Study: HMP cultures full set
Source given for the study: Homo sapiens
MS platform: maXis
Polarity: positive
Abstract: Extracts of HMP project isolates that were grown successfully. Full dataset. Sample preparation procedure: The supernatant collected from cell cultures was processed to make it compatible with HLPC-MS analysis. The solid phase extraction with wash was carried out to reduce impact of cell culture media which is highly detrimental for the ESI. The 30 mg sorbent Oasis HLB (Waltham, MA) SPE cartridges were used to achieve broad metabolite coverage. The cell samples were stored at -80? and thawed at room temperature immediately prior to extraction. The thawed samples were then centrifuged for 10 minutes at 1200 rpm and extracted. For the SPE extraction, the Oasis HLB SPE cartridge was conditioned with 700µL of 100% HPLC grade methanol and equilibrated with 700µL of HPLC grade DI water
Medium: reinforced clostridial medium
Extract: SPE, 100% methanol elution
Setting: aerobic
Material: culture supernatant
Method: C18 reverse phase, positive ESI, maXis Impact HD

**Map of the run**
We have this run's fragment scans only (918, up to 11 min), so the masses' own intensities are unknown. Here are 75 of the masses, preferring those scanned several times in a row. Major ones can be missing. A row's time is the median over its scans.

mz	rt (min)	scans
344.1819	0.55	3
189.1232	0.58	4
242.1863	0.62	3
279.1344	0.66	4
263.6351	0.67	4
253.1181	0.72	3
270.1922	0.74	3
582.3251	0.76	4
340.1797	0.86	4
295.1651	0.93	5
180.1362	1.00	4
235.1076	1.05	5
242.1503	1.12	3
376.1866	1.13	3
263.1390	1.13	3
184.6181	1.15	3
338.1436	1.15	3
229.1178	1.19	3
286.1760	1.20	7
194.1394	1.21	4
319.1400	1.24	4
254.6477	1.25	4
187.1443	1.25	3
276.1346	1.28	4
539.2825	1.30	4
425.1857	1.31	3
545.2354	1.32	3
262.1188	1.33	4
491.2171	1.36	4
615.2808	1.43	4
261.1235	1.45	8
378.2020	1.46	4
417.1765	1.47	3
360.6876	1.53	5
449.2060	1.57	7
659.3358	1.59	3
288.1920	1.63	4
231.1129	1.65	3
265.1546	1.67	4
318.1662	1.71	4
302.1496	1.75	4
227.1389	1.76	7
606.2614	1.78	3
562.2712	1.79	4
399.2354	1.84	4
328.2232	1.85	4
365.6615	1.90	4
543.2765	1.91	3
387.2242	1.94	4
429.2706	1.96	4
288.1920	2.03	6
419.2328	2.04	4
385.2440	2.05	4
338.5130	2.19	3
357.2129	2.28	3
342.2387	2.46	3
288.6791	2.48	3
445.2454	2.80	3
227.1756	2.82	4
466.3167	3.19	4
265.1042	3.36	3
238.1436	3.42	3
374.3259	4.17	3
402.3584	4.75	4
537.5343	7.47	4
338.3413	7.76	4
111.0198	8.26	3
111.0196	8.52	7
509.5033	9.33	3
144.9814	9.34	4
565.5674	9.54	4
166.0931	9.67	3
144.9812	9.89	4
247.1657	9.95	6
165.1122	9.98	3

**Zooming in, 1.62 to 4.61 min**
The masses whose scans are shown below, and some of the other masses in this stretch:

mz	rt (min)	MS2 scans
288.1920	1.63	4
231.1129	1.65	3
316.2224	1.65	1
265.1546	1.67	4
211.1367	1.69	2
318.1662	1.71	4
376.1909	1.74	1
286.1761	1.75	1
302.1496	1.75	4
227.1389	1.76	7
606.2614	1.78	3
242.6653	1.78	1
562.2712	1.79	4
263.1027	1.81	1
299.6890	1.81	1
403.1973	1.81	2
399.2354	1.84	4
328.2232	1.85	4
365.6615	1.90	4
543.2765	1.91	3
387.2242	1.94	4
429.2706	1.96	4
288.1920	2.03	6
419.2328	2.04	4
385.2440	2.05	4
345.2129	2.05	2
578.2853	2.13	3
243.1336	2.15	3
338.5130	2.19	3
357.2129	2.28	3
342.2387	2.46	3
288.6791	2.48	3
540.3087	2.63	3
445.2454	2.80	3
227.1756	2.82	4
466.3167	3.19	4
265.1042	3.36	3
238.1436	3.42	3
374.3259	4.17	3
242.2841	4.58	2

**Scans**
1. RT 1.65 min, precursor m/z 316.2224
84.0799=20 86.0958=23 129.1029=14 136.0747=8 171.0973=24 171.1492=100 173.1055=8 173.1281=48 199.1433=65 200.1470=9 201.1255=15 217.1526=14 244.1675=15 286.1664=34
Likely formula C15H29N3O4 ([M+H]+, ion C15H30N3O4+).
Peaks:
84.0799 C5H10N+
86.0958 C5H12N+
136.0747 C8H10NO+
171.1492 C9H19N2O+
173.1055 C11H13N2+
173.1281 C8H17N2O2+
199.1433 C10H19N2O2+
217.1526 C10H21N2O3+

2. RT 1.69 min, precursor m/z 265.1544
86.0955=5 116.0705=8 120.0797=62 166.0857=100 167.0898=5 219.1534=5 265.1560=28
Tentatively 2-(5-aminopentanoylamino)-3-phenylpropanoic acid, NCCCCC(=O)NC(Cc1ccccc1)C(=O)O or a related isomer (C14H20N2O3, [M+H]+).
Peaks:
86.0955 C5H12N+
116.0705 C5H10NO2+
166.0857 C9H12NO2+
265.1560 C14H21N2O3+ precursor
Chance of each structure for C14H20N2O3 [M+H]+:
2-(5-aminopentanoylamino)-3-phenylpropanoic acid, NCCCCC(=O)NC(Cc1ccccc1)C(=O)O: 23%
2-(4-aminopentanoylamino)-3-phenylpropanoic acid, CC(N)CCC(=O)NC(Cc1ccccc1)C(=O)O: 11%
2-[(4-amino-2-methylbutanoyl)amino]-3-phenylpropanoic acid, CC(CCN)C(=O)NC(Cc1ccccc1)C(=O)O: 4%
not listed: 62%

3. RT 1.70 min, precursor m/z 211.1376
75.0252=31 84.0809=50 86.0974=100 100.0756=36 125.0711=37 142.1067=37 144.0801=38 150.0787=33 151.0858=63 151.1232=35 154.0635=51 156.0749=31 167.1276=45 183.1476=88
Not annotated.

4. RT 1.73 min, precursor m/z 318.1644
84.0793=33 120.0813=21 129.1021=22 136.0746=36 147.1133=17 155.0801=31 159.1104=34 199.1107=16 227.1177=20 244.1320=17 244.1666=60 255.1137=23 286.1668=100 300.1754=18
Tentative composition C13H24N3O6+. This scan alone may not settle the call.

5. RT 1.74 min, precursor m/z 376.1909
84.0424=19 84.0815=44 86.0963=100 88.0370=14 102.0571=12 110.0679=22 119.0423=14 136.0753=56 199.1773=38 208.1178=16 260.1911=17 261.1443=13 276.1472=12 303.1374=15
By mass alone: 86.0963 C5H12N+, 84.0815 C5H10N+.

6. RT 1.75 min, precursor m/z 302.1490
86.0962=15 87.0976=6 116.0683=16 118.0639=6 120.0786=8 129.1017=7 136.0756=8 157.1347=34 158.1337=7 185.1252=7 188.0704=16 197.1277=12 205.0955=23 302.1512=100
Likely formula C16H19N3O3 ([M+H]+, ion C16H20N3O3+). This scan alone may not settle the call.
Peaks:
86.0962 C5H12N+
118.0639 C8H8N+
136.0756 C8H10NO+
188.0704 C11H10NO2+
197.1277 C10H17N2O2+
205.0955 C11H13N2O2+
302.1512 C16H20N3O3+ precursor
Chance of each structure for C16H19N3O3 [M+H]+:
prolyltryptophan, O=C(O)C(Cc1c[nH]c2ccccc12)NC(=O)C1CCCN1: 14%
not listed: 86%

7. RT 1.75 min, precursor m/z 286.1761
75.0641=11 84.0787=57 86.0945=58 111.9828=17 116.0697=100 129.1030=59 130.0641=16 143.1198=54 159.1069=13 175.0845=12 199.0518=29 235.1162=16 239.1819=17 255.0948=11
Likely formula C13H23N3O4 ([M+H]+, ion C13H24N3O4+). Much of the strong signal is not assigned to this ion.

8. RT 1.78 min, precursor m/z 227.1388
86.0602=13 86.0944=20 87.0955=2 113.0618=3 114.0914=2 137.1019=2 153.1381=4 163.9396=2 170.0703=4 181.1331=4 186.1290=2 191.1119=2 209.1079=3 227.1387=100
Likely formula C11H18N2O3 ([M+H]+, ion C11H19N2O3+).

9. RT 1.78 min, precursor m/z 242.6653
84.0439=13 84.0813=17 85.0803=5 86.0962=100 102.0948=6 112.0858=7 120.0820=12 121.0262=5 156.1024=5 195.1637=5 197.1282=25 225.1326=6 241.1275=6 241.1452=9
Unknown.

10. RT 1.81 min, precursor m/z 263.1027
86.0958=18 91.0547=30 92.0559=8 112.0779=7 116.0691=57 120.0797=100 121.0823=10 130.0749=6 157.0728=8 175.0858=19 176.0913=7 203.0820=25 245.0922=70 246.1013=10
Tentatively O=C(O)CC1NC(=O)C(Cc2ccccc2)NC1=O or a related isomer (C13H14N2O4, [M+H]+).
Peaks:
91.0547 C7H7+
116.0691 C5H10NO2+
175.0858 C10H11N2O+
203.0820 C11H11N2O2+
245.0922 C13H13N2O3+

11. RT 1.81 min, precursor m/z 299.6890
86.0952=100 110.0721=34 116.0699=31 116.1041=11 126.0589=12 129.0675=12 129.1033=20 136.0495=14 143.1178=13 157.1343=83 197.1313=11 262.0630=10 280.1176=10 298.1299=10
By mass alone: 86.0952 C5H12N+.

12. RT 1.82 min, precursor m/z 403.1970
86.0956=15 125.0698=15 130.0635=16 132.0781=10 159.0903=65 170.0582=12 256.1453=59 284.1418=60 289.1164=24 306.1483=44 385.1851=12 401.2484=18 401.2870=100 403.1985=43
Composition C20H27N4O5+; not identified further.
Peaks:
86.0956 C5H12N+
125.0698 C6H9N2O+
130.0635 C9H8N+
159.0903 C10H11N2+
284.1418 C18H20O3+•
289.1164 C15H17N2O4+
306.1483 C18H18N4O+•
385.1851 C20H25N4O4+
403.1985 C20H27N4O5+ precursor

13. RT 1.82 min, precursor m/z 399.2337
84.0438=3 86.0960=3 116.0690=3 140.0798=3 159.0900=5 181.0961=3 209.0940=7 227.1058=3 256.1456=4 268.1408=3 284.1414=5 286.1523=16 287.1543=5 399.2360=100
Likely formula C17H30N6O5 ([M+H]+, ion C17H31N6O5+).
Peaks:
84.0438 C4H6NO+
86.0960 C5H12N+
159.0900 C10H11N2+
181.0961 C9H13N2O2+
399.2360 C17H31N6O5+ precursor

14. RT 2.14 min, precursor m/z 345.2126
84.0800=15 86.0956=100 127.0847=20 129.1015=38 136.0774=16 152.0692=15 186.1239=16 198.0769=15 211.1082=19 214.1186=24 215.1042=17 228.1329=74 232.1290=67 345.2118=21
Likely formula C15H28N4O5 ([M+H]+, ion C15H29N4O5+).
Peaks:
84.0800 C5H10N+
86.0956 C5H12N+
152.0692 C8H10NO2+
186.1239 C8H16N3O2+
198.0769 C12H10N2O+•
211.1082 C10H15N2O3+
214.1186 C9H16N3O3+
228.1329 C10H18N3O3+
232.1290 C9H18N3O4+
345.2118 C15H29N4O5+ precursor

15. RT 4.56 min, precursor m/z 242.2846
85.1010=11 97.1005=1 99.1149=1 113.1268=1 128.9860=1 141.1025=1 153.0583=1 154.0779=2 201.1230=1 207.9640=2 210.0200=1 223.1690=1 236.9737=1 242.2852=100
Composition C16H36N+; not identified further. Likely class: Organonitrogen compounds.
Peaks:
85.1010 C6H13+
97.1005 C7H13+
242.2852 C16H36N+ precursor

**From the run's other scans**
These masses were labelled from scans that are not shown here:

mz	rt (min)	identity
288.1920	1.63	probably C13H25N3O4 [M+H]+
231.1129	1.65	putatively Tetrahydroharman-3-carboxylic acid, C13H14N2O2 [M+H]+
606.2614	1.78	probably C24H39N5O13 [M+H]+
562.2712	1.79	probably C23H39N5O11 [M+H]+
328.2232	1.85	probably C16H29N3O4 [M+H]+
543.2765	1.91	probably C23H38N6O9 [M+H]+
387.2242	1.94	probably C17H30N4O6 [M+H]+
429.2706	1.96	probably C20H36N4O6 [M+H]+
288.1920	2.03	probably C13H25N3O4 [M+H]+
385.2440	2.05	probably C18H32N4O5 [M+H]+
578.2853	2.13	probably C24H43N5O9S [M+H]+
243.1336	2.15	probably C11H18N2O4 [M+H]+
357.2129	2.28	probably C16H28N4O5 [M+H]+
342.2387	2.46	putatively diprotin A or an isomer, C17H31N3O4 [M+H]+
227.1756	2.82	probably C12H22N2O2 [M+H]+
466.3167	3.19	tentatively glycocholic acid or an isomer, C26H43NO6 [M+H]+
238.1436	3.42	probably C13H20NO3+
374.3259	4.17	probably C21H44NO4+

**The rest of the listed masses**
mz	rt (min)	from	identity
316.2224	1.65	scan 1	probably C15H29N3O4 [M+H]+
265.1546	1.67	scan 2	tentatively 2-(5-aminopentanoylamino)-3-phenylpropanoic acid or an isomer, C14H20N2O3 [M+H]+
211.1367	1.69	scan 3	no label
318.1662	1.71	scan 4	tentatively C13H24N3O6+
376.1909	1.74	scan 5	no label
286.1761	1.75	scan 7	probably C13H23N3O4 [M+H]+ (the spectrum may be mixed)
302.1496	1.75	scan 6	probably C16H19N3O3 [M+H]+
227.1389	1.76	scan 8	probably C11H18N2O3 [M+H]+
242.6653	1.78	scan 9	no label
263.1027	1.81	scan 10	tentatively O=C(O)CC1NC(=O)C(Cc2ccccc2)NC1=O or an isomer, C13H14N2O4 [M+H]+
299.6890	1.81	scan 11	no label
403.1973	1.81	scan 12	C20H27N4O5+
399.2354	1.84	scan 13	probably C17H30N6O5 [M+H]+
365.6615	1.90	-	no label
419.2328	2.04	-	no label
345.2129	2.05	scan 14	probably C15H28N4O5 [M+H]+
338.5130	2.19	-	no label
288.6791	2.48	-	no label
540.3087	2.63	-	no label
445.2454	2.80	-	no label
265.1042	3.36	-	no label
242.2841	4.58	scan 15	C16H36N+